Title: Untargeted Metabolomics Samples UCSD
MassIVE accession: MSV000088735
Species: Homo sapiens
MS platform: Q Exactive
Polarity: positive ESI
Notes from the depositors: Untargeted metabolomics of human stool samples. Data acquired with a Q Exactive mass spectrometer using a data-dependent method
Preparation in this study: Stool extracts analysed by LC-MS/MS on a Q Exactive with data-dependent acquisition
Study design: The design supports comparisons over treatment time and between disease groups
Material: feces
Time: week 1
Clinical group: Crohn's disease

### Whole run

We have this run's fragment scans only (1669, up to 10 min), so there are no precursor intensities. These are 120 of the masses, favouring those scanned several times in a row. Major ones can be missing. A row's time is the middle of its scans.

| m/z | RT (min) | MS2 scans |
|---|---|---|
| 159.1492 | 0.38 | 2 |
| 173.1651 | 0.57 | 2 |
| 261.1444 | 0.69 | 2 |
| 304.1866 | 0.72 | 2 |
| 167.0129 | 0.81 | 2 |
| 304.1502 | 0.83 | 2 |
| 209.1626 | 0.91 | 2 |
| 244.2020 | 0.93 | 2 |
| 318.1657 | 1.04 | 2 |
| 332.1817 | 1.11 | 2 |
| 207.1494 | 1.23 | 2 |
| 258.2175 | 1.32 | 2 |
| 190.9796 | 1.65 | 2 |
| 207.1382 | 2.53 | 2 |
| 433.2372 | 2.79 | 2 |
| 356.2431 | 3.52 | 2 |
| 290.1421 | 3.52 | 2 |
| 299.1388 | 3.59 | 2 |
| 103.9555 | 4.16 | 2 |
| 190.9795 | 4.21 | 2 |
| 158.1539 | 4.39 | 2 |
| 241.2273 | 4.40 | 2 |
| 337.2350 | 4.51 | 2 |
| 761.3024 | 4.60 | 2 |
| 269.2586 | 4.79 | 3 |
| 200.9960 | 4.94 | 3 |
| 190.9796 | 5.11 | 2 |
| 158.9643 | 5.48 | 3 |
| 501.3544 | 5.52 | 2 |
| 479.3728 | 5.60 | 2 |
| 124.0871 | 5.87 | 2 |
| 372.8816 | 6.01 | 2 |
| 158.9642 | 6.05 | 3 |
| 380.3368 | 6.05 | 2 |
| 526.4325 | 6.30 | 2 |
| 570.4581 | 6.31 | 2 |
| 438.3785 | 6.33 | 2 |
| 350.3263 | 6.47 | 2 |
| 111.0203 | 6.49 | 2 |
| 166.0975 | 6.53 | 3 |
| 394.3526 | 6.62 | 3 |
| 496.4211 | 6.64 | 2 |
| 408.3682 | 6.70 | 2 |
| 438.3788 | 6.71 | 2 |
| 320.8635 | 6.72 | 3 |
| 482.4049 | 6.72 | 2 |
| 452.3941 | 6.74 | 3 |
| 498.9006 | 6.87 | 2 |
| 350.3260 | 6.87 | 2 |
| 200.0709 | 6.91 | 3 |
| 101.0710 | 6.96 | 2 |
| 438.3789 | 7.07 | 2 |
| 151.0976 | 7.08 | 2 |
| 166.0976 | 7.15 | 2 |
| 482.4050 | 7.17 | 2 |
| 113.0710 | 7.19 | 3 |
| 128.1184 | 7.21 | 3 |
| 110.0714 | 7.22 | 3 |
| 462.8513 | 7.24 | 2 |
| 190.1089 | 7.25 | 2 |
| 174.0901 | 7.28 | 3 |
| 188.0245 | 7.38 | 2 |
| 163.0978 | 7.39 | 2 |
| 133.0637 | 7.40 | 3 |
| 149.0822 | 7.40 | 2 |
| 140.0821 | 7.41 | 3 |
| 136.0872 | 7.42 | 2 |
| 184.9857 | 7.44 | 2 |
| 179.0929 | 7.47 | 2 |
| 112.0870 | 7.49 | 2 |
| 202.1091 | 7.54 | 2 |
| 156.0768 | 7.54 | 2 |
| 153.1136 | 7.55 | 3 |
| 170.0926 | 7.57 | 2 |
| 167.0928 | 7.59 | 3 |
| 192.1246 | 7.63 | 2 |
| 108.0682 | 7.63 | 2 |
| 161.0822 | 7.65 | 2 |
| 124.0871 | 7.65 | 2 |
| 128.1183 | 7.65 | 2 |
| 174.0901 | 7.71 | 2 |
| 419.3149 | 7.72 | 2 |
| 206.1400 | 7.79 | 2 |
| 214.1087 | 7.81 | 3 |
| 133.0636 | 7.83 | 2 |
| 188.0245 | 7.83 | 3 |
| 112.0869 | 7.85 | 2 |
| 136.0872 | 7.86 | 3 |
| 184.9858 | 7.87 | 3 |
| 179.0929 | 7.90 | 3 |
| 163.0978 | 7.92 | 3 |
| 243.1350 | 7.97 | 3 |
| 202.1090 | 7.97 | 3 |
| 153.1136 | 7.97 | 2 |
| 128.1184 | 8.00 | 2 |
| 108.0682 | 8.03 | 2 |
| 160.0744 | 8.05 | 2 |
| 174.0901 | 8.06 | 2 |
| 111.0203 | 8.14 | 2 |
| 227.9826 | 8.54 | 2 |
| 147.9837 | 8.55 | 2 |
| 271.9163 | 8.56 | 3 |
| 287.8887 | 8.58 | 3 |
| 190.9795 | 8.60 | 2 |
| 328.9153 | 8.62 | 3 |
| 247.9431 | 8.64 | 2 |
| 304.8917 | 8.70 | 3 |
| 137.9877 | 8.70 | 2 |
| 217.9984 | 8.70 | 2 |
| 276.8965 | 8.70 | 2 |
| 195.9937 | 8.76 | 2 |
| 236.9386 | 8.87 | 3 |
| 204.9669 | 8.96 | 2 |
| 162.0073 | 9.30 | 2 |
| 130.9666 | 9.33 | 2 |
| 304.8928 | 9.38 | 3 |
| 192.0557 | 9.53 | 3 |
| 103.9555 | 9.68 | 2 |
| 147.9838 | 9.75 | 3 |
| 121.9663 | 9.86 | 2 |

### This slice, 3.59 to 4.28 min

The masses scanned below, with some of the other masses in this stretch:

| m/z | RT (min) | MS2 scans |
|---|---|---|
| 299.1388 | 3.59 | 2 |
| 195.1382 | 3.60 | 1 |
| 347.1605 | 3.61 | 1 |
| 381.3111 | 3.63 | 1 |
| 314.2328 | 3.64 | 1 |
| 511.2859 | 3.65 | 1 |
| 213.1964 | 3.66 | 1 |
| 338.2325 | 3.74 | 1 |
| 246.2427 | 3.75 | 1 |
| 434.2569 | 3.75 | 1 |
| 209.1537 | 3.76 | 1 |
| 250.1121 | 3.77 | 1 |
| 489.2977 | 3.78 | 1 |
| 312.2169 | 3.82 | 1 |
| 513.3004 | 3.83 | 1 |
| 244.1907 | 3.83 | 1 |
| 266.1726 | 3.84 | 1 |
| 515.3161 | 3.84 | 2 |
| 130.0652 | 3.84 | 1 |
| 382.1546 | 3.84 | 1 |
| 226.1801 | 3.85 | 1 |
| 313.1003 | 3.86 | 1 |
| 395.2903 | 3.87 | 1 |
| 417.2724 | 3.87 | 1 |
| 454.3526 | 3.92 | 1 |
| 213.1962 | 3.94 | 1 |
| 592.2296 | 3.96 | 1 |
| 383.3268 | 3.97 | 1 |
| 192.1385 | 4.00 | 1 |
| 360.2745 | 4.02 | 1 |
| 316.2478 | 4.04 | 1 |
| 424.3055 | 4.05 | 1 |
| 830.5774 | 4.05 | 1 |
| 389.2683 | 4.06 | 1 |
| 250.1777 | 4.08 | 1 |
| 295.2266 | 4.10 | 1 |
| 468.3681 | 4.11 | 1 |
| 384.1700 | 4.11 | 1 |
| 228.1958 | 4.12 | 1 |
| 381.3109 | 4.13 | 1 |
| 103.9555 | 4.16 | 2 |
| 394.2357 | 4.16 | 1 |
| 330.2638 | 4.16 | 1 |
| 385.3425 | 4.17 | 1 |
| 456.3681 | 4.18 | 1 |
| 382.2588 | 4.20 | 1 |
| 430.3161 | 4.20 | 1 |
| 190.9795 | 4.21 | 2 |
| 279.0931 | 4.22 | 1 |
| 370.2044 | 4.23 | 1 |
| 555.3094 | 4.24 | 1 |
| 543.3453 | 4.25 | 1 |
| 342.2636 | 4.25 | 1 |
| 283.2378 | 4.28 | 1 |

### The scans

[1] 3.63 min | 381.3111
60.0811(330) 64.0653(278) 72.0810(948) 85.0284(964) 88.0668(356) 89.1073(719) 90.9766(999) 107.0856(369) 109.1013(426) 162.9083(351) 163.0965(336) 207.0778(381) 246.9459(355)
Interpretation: Ion C22H41N2O3+, likely [M+H]+ of C22H40N2O3; structure open. This scan alone may not settle the call. Confidence 0.76.
Assigned peaks:
m/z 60.0811 C3H10N+
m/z 72.0810 C4H10N+
m/z 85.0284 C4H5O2+
m/z 89.1073 C4H13N2+
m/z 107.0856 C8H11+
m/z 109.1013 C8H13+

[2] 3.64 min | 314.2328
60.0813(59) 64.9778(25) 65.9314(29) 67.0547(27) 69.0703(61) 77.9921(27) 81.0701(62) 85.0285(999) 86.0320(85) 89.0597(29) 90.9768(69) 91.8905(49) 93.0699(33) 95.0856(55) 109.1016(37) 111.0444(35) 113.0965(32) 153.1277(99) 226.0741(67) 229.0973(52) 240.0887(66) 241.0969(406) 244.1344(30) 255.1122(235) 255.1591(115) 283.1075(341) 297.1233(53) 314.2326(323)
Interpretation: CAR 10:1, C17H31NO4, [M+H]+; acylcarnitine by its class-specific fragments.
Assigned peaks:
m/z 60.0813 C3H10N+
m/z 69.0703 C5H9+
m/z 81.0701 C6H9+
m/z 85.0285 C4H5O2+
m/z 95.0856 C7H11+
m/z 153.1277 C10H17O+
m/z 255.1591 C14H23O4+ (loss of C3H9N)
m/z 314.2326 C17H32NO4+ precursor

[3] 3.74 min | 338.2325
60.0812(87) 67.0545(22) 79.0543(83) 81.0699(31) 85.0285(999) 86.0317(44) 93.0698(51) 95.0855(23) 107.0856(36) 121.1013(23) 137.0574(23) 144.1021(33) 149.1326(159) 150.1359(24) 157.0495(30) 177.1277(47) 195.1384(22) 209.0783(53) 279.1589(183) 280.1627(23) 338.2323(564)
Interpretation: Fragments are those of a acylcarnitine. Mass fits CAR 12:3, C19H31NO4, as [M+H]+.
Assigned peaks:
m/z 60.0812 C3H10N+
m/z 79.0543 C6H7+
m/z 85.0285 C4H5O2+
m/z 93.0698 C7H9+
m/z 149.1326 C11H17+
m/z 177.1277 C12H17O+
m/z 279.1589 C16H23O4+ (loss of C3H9N)
m/z 338.2323 C19H32NO4+ precursor

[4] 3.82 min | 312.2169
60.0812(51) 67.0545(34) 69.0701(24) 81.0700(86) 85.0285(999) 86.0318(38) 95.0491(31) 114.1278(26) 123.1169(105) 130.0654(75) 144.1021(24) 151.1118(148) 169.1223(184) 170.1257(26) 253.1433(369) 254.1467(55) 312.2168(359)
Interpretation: CAR 10:2, C17H29NO4, [M+H]+; acylcarnitine by its class-specific fragments. Double-bond position and branching are not determined.
Assigned peaks:
m/z 60.0812 C3H10N+
m/z 81.0700 C6H9+
m/z 85.0285 C4H5O2+
m/z 123.1169 C9H15+
m/z 130.0654 C9H8N+
m/z 151.1118 C10H15O+
m/z 169.1223 C10H17O2+
m/z 253.1433 C14H21O4+ (loss of C3H9N)
m/z 312.2168 C17H30NO4+ precursor

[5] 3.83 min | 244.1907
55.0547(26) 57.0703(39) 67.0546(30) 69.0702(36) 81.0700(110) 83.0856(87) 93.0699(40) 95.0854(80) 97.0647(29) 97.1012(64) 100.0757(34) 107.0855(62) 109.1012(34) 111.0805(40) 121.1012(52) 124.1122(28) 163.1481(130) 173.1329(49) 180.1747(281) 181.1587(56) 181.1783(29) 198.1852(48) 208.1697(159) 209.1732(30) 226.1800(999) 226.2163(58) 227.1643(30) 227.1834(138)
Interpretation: Ion C13H26NO3+, likely [M+H]+ of C13H25NO3; structure open. Confidence 0.98. Likely class: Fatty Acyls.
Ranked candidates for C13H25NO3 [M+H]+:
13-amino-13-oxotridecanoic acid, NC(=O)CCCCCCCCCCCC(=O)O (in silico), p=21%
other, p=79%
Assigned peaks:
m/z 81.0700 C6H9+
m/z 83.0856 C6H11+
m/z 93.0699 C7H9+
m/z 95.0854 C7H11+
m/z 97.1012 C7H13+
m/z 107.0855 C8H11+
m/z 121.1012 C9H13+
m/z 163.1481 C12H19+
m/z 173.1329 C13H17+
m/z 180.1747 C12H22N+ (loss of CH2O2 + H2O)
m/z 181.1587 C12H21O+ (loss of CH5NO2)
m/z 198.1852 C12H24NO+ (loss of CH2O2)
m/z 208.1697 C13H22NO+ (loss of 2 H2O)
m/z 226.1800 C13H24NO2+ (loss of H2O)

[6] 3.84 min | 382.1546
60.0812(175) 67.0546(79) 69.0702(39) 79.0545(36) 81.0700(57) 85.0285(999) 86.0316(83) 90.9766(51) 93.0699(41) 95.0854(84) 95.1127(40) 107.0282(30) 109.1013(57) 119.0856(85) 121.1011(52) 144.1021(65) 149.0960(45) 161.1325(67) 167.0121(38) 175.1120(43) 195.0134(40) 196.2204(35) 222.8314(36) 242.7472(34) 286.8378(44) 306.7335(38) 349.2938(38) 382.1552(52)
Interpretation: Candidate ion formulas, none certain: C24H20N3O2+, score 0.53. Top candidate: [M+H]+ of C24H19N3O2. If C24H20N3O2+: assigned ions: 149.0960 C10H13O+, 119.0856 C9H11+, 95.0854 C7H11+, 93.0699 C7H9+, 85.0285 C4H5O2+, 81.0700 C6H9+, 67.0546 C5H7+. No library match.

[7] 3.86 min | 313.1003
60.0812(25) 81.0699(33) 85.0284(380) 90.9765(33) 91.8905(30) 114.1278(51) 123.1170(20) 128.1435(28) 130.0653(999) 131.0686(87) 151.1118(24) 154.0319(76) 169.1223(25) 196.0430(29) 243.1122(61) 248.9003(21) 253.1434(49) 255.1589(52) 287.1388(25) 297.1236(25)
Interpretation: Candidate ion formulas, none certain: C17H17N2O2S+, score 0.73; C11H18N2NaO7+, score 0.26. Top candidate: [M+H]+ of C17H16N2O2S. If C17H17N2O2S+: peaks explained: 243.1122 C14H15N2O2+, 154.0319 C7H8NOS+, 130.0653 C9H8N+, 85.0284 C4H5O2+. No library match.

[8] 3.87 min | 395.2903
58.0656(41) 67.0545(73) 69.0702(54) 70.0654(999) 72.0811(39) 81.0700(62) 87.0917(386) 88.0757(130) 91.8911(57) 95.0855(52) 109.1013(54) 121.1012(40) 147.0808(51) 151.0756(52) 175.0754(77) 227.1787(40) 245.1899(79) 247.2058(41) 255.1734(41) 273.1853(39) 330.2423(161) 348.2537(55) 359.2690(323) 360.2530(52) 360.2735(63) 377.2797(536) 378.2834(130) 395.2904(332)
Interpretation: Ion C22H39N2O4+, likely [M+H]+ of C22H38N2O4; structure open. Confidence 0.83.
Assigned peaks:
m/z 58.0656 C3H8N+
m/z 67.0545 C5H7+
m/z 69.0702 C5H9+
m/z 70.0654 C4H8N+
m/z 81.0700 C6H9+
m/z 87.0917 C4H11N2+
m/z 88.0757 C4H10NO+
m/z 95.0855 C7H11+
m/z 109.1013 C8H13+
m/z 121.1012 C9H13+
m/z 147.0808 C10H11O+
m/z 151.0756 C9H11O2+
m/z 175.0754 C11H11O2+
m/z 245.1899 C17H25O+
m/z 247.2058 C17H27O+
m/z 330.2423 C21H32NO2+
m/z 348.2537 C21H34NO3+ (loss of CH5NO)
m/z 359.2690 C22H35N2O2+ (loss of 2 H2O)
m/z 360.2530 C22H34NO3+ (loss of H2O + NH3)
m/z 377.2797 C22H37N2O3+ (loss of H2O)
m/z 395.2904 C22H39N2O4+ precursor

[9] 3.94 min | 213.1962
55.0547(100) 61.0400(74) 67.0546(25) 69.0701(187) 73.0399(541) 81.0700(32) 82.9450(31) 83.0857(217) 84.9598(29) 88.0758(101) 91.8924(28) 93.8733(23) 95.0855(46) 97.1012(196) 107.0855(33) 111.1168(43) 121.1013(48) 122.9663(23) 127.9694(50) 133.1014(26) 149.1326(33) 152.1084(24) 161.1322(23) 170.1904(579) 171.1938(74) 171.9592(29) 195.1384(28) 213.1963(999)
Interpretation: Ion C12H25N2O+, likely [M+H]+ of C12H24N2O; structure open. Confidence 0.93.
Ranked candidates for C12H24N2O [M+H]+:
C=CCCCCCCCCCNC(N)=O (in silico), p=20%
5-nonyl-4,5-dihydro-1,3-oxazol-2-amine, CCCCCCCCCC1CN=C(N)O1, p=5%
other, p=75%
Assigned peaks:
m/z 55.0547 C4H7+
m/z 67.0546 C5H7+
m/z 69.0701 C5H9+
m/z 73.0399 C2H5N2O+
m/z 81.0700 C6H9+
m/z 83.0857 C6H11+
m/z 88.0758 C4H10NO+
m/z 95.0855 C7H11+
m/z 97.1012 C7H13+
m/z 107.0855 C8H11+
m/z 111.1168 C8H15+
m/z 121.1013 C9H13+
m/z 149.1326 C11H17+
m/z 170.1904 C11H24N+ (loss of HNCO)
m/z 213.1963 C12H25N2O+ precursor

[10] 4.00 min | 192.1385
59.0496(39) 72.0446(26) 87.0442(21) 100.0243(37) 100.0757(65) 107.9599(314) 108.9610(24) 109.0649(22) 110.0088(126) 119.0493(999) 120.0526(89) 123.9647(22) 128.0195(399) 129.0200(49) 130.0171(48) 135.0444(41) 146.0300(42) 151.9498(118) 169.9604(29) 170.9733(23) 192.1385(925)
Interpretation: The ion is C12H18NO+. Confidence 1.00. Likely class: Benzene and substituted derivatives.
Assigned peaks:
m/z 100.0757 C5H10NO+ (loss of C7H8)
m/z 119.0493 C8H7O+ (loss of C4H11N)
m/z 192.1385 C12H18NO+ precursor

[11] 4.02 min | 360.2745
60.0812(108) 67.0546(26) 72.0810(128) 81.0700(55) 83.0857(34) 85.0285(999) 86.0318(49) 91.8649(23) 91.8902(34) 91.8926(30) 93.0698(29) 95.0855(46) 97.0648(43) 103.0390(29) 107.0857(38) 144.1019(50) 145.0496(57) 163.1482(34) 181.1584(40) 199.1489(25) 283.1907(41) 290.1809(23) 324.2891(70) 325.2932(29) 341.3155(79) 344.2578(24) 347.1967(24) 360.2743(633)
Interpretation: acylcarnitine; CAR 12:0;O; C19H37NO5; [M+H]+.
Assigned peaks:
m/z 60.0812 C3H10N+
m/z 72.0810 C4H10N+
m/z 81.0700 C6H9+
m/z 85.0285 C4H5O2+
m/z 95.0855 C7H11+
m/z 97.0648 C6H9O+
m/z 144.1019 C7H14NO2+
m/z 145.0496 C6H9O4+
m/z 283.1907 C16H27O4+
m/z 360.2743 C19H38NO5+ precursor

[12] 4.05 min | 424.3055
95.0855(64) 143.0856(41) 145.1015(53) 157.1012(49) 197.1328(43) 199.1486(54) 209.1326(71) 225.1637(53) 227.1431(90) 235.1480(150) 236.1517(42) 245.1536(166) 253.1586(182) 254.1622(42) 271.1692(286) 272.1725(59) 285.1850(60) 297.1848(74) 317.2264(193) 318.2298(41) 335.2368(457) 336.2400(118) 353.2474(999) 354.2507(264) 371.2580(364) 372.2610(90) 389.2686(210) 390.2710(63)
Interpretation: [M+NH4]+ of C24H38O5; best candidate, uncertain: 7-Ketodeoxycholic acid, CC(CCC(=O)O)C1CCC2C3C(=O)CC4CC(O)CCC4(C)C3CC(O)C12C. Confidence 0.67. Likely class: Steroids and steroid derivatives.
Ranked candidates for C24H38O5 [M+NH4]+:
7-Ketodeoxycholic acid, CC(CCC(=O)O)C1CCC2C3C(=O)CC4CC(O)CCC4(C)C3CC(O)C12C, p=67%
other, p=33%
Assigned peaks:
m/z 95.0855 C7H11+
m/z 143.0856 C11H11+
m/z 145.1015 C11H13+
m/z 157.1012 C12H13+
m/z 197.1328 C15H17+
m/z 199.1486 C15H19+
m/z 209.1326 C16H17+
m/z 225.1637 C17H21+
m/z 227.1431 C16H19O+
m/z 335.2368 C24H31O+
m/z 353.2474 C24H33O2+
m/z 371.2580 C24H35O3+ (loss of 2 H2O + NH3)
m/z 389.2686 C24H37O4+ (loss of H2O + NH3)

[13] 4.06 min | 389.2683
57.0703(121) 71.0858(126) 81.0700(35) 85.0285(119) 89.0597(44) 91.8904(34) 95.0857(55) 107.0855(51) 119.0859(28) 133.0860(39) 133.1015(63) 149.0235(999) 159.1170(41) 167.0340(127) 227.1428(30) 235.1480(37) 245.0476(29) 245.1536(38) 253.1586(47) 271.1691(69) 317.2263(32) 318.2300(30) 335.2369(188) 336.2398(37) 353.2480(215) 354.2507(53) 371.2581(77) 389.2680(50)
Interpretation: Appears at about the same time as scan 12, and the two masses fit one molecule, C24H38O5, as [M+NH4]+ there and [M+H-H2O]+ here. That would make the ion C24H37O4+.
Assigned peaks:
m/z 57.0703 C4H9+
m/z 71.0858 C5H11+
m/z 85.0285 C4H5O2+
m/z 95.0857 C7H11+
m/z 107.0855 C8H11+
m/z 133.1015 C10H13+
m/z 149.0235 C8H5O3+
m/z 159.1170 C12H15+
m/z 167.0340 C8H7O4+
m/z 271.1691 C18H23O2+
m/z 335.2369 C24H31O+ (loss of 3 H2O)
m/z 353.2480 C24H33O2+ (loss of 2 H2O)
m/z 371.2581 C24H35O3+ (loss of H2O)
m/z 389.2680 C24H37O4+ precursor

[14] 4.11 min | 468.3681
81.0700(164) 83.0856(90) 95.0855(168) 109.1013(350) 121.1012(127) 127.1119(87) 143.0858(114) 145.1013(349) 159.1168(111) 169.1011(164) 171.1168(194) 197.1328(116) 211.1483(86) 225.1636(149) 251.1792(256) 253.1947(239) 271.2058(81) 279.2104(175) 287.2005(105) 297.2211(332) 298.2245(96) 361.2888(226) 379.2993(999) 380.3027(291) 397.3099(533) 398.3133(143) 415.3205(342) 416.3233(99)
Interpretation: Ion C27H50NO5+, likely [M+NH4]+ of C27H46O5; structure open. Confidence 0.95. Likely class: Steroids and steroid derivatives.
Assigned peaks:
m/z 81.0700 C6H9+
m/z 83.0856 C6H11+
m/z 95.0855 C7H11+
m/z 109.1013 C8H13+
m/z 121.1012 C9H13+
m/z 127.1119 C8H15O+
m/z 143.0858 C11H11+
m/z 145.1013 C11H13+
m/z 159.1168 C12H15+
m/z 169.1011 C13H13+
m/z 171.1168 C13H15+
m/z 197.1328 C15H17+
m/z 211.1483 C16H19+
m/z 225.1636 C17H21+
m/z 251.1792 C19H23+
m/z 253.1947 C19H25+
m/z 379.2993 C27H39O+
m/z 397.3099 C27H41O2+
m/z 415.3205 C27H43O3+ (loss of 2 H2O + NH3)

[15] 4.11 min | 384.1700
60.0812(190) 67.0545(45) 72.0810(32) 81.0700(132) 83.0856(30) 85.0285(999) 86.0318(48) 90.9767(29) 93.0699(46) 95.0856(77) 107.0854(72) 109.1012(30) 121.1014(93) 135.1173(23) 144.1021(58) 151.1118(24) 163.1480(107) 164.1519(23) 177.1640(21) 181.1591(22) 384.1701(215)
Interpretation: Fragments with one fitting formula: 163.1480 C12H19+, 144.1021 C7H14NO2+, 121.1014 C9H13+, 107.0854 C8H11+, 95.0856 C7H11+, 85.0285 C4H5O2+, 81.0700 C6H9+, 60.0812 C3H10N+. Candidate ion formulas, none certain: C24H22N3O2+, score 0.15. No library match.

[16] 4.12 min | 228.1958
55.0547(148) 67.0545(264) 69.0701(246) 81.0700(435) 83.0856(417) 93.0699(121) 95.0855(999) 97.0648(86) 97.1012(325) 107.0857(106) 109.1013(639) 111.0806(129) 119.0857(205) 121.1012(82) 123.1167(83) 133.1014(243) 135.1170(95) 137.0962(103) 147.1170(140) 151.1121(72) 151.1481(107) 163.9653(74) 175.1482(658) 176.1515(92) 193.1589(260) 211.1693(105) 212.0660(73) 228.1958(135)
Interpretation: The ion is C13H26NO2+. Confidence 1.00. Likely class: Fatty Acyls.
Assigned peaks:
m/z 55.0547 C4H7+
m/z 67.0545 C5H7+
m/z 69.0701 C5H9+
m/z 81.0700 C6H9+
m/z 83.0856 C6H11+
m/z 93.0699 C7H9+
m/z 95.0855 C7H11+
m/z 97.0648 C6H9O+
m/z 97.1012 C7H13+
m/z 107.0857 C8H11+
m/z 109.1013 C8H13+
m/z 111.0806 C7H11O+
m/z 119.0857 C9H11+
m/z 121.1012 C9H13+
m/z 123.1167 C9H15+
m/z 133.1014 C10H13+
m/z 135.1170 C10H15+
m/z 147.1170 C11H15+
m/z 151.1121 C10H15O+
m/z 151.1481 C11H19+ (loss of C2H7NO2)
m/z 175.1482 C13H19+ (loss of 2 H2O + NH3)
m/z 193.1589 C13H21O+ (loss of H2O + NH3)
m/z 211.1693 C13H23O2+ (loss of NH3)
m/z 228.1958 C13H26NO2+ precursor

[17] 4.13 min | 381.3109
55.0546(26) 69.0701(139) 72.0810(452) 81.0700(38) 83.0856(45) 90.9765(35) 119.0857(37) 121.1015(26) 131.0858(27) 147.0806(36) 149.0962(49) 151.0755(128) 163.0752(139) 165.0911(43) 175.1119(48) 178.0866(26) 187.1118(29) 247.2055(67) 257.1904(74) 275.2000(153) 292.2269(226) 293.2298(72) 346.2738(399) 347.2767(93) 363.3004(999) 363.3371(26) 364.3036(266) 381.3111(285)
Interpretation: Ion C22H41N2O3+, likely [M+H]+ of C22H40N2O3; structure open. Confidence 0.94.
Assigned peaks:
m/z 69.0701 C5H9+
m/z 72.0810 C4H10N+
m/z 83.0856 C6H11+
m/z 149.0962 C10H13O+
m/z 151.0755 C9H11O2+
m/z 163.0752 C10H11O2+
m/z 165.0911 C10H13O2+
m/z 175.1119 C12H15O+
m/z 247.2055 C17H27O+
m/z 292.2269 C18H30NO2+ (loss of C4H11NO)
m/z 346.2738 C22H36NO2+ (loss of H2O + NH3)
m/z 363.3004 C22H39N2O2+ (loss of H2O)
m/z 381.3111 C22H41N2O3+ precursor

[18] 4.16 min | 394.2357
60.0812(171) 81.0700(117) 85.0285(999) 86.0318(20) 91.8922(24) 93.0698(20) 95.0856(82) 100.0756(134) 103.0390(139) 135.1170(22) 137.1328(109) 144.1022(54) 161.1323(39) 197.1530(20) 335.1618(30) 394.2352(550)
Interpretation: Fragments with one fitting formula: 144.1022 C7H14NO2+, 137.1328 C10H17+, 103.0390 C4H7O3+, 100.0756 C5H10NO+, 95.0856 C7H11+, 85.0285 C4H5O2+, 81.0700 C6H9+, 60.0812 C3H10N+. No formula scored well. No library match.

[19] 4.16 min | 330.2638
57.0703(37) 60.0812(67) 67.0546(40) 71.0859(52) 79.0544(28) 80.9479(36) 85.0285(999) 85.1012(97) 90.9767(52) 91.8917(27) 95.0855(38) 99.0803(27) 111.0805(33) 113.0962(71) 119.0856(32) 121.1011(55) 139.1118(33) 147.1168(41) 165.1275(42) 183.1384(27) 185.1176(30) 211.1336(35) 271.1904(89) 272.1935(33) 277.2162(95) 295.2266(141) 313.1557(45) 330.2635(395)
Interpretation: Fragments are those of a acylcarnitine. Mass fits CAR 11:0, C18H35NO4, as [M+H]+.
Assigned peaks:
m/z 60.0812 C3H10N+
m/z 71.0859 C5H11+
m/z 85.0285 C4H5O2+
m/z 85.1012 C6H13+
m/z 113.0962 C7H13O+
m/z 121.1011 C9H13+
m/z 147.1168 C11H15+
m/z 165.1275 C11H17O+
m/z 271.1904 C15H27O4+ (loss of C3H9N)
m/z 277.2162 C18H29O2+ (loss of 2 H2O + NH3)
m/z 295.2266 C18H31O3+ (loss of H2O + NH3)
m/z 330.2635 C18H36NO4+ precursor

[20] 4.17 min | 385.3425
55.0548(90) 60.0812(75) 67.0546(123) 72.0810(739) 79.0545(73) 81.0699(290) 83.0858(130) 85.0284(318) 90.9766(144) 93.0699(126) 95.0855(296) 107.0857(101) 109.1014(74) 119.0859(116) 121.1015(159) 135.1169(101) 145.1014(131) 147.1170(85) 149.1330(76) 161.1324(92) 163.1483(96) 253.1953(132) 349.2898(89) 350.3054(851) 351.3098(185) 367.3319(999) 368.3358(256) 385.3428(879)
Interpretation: Ion C22H45N2O3+, likely [M+H]+ of C22H44N2O3; structure open. Confidence 0.93.
Assigned peaks:
m/z 55.0548 C4H7+
m/z 60.0812 C3H10N+
m/z 67.0546 C5H7+
m/z 72.0810 C4H10N+
m/z 79.0545 C6H7+
m/z 81.0699 C6H9+
m/z 83.0858 C6H11+
m/z 85.0284 C4H5O2+
m/z 93.0699 C7H9+
m/z 95.0855 C7H11+
m/z 107.0857 C8H11+
m/z 109.1014 C8H13+
m/z 119.0859 C9H11+
m/z 121.1015 C9H13+
m/z 135.1169 C10H15+
m/z 145.1014 C11H13+
m/z 147.1170 C11H15+
m/z 149.1330 C11H17+
m/z 161.1324 C12H17+
m/z 163.1483 C12H19+
m/z 350.3054 C22H40NO2+ (loss of H2O + NH3)
m/z 367.3319 C22H43N2O2+ (loss of H2O)
m/z 385.3428 C22H45N2O3+ precursor

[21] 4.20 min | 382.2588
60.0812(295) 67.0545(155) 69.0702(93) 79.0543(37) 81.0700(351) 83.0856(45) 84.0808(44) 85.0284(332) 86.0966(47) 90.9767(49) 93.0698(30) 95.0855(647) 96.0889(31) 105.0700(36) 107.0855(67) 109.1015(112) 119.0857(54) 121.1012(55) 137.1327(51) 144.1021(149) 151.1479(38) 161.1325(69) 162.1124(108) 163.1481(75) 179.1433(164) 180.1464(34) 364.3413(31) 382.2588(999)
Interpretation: [M+H]+ of CAR 14:3;O, C21H35NO5 (rule-based lipid annotation).
Assigned peaks:
m/z 60.0812 C3H10N+
m/z 67.0545 C5H7+
m/z 69.0702 C5H9+
m/z 79.0543 C6H7+
m/z 81.0700 C6H9+
m/z 83.0856 C6H11+
m/z 84.0808 C5H10N+
m/z 85.0284 C4H5O2+
m/z 86.0966 C5H12N+
m/z 93.0698 C7H9+
m/z 95.0855 C7H11+
m/z 105.0700 C8H9+
m/z 107.0855 C8H11+
m/z 109.1015 C8H13+
m/z 119.0857 C9H11+
m/z 121.1012 C9H13+
m/z 137.1327 C10H17+
m/z 144.1021 C7H14NO2+
m/z 151.1479 C11H19+
m/z 161.1325 C12H17+
m/z 162.1124 C7H16NO3+
m/z 163.1481 C12H19+
m/z 179.1433 C12H19O+
m/z 382.2588 C21H36NO5+ precursor

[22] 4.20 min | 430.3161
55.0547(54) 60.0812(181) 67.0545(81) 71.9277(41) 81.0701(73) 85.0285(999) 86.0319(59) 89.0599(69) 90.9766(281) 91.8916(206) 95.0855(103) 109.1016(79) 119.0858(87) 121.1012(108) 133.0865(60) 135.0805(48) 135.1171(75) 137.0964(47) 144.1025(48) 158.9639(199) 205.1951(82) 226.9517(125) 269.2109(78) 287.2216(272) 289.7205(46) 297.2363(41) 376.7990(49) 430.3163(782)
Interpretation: Level 3: CAR 16:1;O2 | C23H43NO6 | [M+H]+.
Assigned peaks:
m/z 55.0547 C4H7+
m/z 60.0812 C3H10N+
m/z 67.0545 C5H7+
m/z 81.0701 C6H9+
m/z 85.0285 C4H5O2+
m/z 95.0855 C7H11+
m/z 109.1016 C8H13+
m/z 119.0858 C9H11+
m/z 121.1012 C9H13+
m/z 135.0805 C9H11O+
m/z 135.1171 C10H15+
m/z 137.0964 C9H13O+
m/z 144.1025 C7H14NO2+
m/z 205.1951 C15H25+
m/z 269.2109 C16H29O3+
m/z 287.2216 C16H31O4+
m/z 430.3163 C23H44NO6+ precursor

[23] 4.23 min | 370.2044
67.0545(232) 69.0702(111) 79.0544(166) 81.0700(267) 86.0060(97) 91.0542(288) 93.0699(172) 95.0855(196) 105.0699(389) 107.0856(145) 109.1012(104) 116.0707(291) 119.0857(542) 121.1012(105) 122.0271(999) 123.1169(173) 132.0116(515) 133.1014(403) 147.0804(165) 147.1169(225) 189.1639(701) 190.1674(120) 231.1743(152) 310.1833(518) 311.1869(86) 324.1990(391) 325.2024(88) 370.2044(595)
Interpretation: Ion C19H32NO4S+, likely [M+H]+ of C19H31NO4S; structure open. Confidence 0.90.
Ranked candidates for C19H31NO4S [M+H]+:
CCCCCCCC=CC=CC=CC(CC(=O)O)SCC(N)C(=O)O (in silico), p=14%
other, p=86%
Assigned peaks:
m/z 67.0545 C5H7+
m/z 69.0702 C5H9+
m/z 79.0544 C6H7+
m/z 81.0700 C6H9+
m/z 86.0060 C3H4NS+
m/z 91.0542 C7H7+
m/z 93.0699 C7H9+
m/z 95.0855 C7H11+
m/z 105.0699 C8H9+
m/z 107.0856 C8H11+
m/z 109.1012 C8H13+
m/z 116.0707 C5H10NO2+
m/z 119.0857 C9H11+
m/z 121.1012 C9H13+
m/z 122.0271 C3H8NO2S+
m/z 123.1169 C9H15+
m/z 132.0116 C4H6NO2S+
m/z 133.1014 C10H13+
m/z 147.0804 C10H11O+
m/z 147.1169 C11H15+
m/z 189.1639 C14H21+
m/z 231.1743 C16H23O+
m/z 310.1833 C17H28NO2S+ (loss of C2H4O2)
m/z 324.1990 C18H30NO2S+ (loss of CH2O2)
m/z 370.2044 C19H32NO4S+ precursor

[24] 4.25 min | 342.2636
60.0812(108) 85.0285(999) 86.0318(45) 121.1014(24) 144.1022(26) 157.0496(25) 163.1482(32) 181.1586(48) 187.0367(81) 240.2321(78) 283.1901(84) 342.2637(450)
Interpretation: acylcarnitine; CAR 12:1; C19H35NO4; [M+H]+.
Assigned peaks:
m/z 60.0812 C3H10N+
m/z 85.0285 C4H5O2+
m/z 181.1586 C12H21O+
m/z 240.2321 C15H30NO+
m/z 283.1901 C16H27O4+ (loss of C3H9N)
m/z 342.2637 C19H36NO4+ precursor

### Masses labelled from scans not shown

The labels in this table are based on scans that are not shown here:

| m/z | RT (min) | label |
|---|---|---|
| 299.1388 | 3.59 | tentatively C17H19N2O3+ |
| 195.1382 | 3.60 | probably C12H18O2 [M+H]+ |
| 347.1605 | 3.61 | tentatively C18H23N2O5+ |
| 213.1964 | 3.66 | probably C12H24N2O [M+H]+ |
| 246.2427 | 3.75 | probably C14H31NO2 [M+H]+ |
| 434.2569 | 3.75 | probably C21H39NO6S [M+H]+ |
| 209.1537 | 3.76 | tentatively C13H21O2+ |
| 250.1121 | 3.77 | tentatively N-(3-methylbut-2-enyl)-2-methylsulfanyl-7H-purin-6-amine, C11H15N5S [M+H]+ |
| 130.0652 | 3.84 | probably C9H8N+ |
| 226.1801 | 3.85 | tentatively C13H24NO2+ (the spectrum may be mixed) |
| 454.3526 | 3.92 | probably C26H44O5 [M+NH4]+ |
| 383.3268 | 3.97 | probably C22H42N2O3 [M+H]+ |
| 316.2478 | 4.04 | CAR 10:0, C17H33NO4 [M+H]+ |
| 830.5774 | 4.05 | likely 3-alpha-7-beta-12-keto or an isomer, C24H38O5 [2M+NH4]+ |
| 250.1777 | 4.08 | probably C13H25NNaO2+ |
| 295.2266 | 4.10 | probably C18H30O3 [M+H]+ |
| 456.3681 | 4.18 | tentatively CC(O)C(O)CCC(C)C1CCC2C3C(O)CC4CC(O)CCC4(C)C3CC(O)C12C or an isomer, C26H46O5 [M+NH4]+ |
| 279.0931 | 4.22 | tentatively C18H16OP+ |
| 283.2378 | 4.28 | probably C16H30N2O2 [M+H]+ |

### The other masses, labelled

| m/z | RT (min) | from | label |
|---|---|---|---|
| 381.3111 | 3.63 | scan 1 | probably C22H40N2O3 [M+H]+ |
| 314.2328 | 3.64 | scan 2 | CAR 10:1, C17H31NO4 [M+H]+ |
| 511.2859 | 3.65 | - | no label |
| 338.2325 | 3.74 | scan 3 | CAR 12:3, C19H31NO4 [M+H]+ |
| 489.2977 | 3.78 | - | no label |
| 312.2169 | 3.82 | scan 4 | CAR 10:2, C17H29NO4 [M+H]+ |
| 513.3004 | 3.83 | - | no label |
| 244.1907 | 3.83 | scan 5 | probably C13H25NO3 [M+H]+ |
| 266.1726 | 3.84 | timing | probably [M+Na]+ of the molecule that gives 244.1907 (C13H25NO3) |
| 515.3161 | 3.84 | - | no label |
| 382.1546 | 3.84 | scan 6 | no label |
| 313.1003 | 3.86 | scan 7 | no label |
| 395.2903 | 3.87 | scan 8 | probably C22H38N2O4 [M+H]+ |
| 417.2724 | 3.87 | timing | probably [M+Na]+ of the molecule that gives 395.2903 (C22H38N2O4) |
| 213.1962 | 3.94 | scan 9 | probably C12H24N2O [M+H]+ |
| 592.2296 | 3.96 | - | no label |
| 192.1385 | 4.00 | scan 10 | C12H18NO+ |
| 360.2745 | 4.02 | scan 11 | CAR 12:0;O, C19H37NO5 [M+H]+ |
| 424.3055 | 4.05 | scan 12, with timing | tentatively 7-Ketodeoxycholic acid, C24H38O5 [M+NH4]+, though it may just be [M+NH4]+ of the molecule that gives 830.5774 (likely 3-alpha-7-beta-12-keto or an isomer) |
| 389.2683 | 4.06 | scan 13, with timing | probably [M+H-H2O]+ of the molecule that gives 830.5774 (likely 3-alpha-7-beta-12-keto or an isomer) |
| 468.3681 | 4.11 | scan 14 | probably C27H46O5 [M+NH4]+ |
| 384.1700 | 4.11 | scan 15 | no label |
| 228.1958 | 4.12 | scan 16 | C13H26NO2+ |
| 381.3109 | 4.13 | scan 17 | probably C22H40N2O3 [M+H]+ |
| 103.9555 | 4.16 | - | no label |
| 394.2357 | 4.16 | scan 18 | no label |
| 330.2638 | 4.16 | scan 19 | CAR 11:0, C18H35NO4 [M+H]+ |
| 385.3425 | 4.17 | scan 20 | probably C22H44N2O3 [M+H]+ |
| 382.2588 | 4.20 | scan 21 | CAR 14:3;O, C21H35NO5 [M+H]+ |
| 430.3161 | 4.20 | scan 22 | CAR 16:1;O2, C23H43NO6 [M+H]+ |
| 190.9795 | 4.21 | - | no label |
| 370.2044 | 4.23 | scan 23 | probably C19H31NO4S [M+H]+ |
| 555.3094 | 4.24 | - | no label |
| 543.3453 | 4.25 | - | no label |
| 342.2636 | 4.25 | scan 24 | CAR 12:1, C19H35NO4 [M+H]+ |

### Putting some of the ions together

- At 3.83 min, 2 masses probably come from one molecule, C13H25NO3: 244.1907 [M+H]+ and 266.1726 [M+Na]+.
- At 3.87 min, 2 masses probably come from one molecule, C22H38N2O4: 395.2903 [M+H]+ and 417.2724 [M+Na]+.
- At 4.05 min, 2 masses probably come from one molecule, likely 3-alpha-7-beta-12-keto or an isomer (C24H38O5): 830.5774 [2M+NH4]+ and 389.2683 [M+H-H2O]+.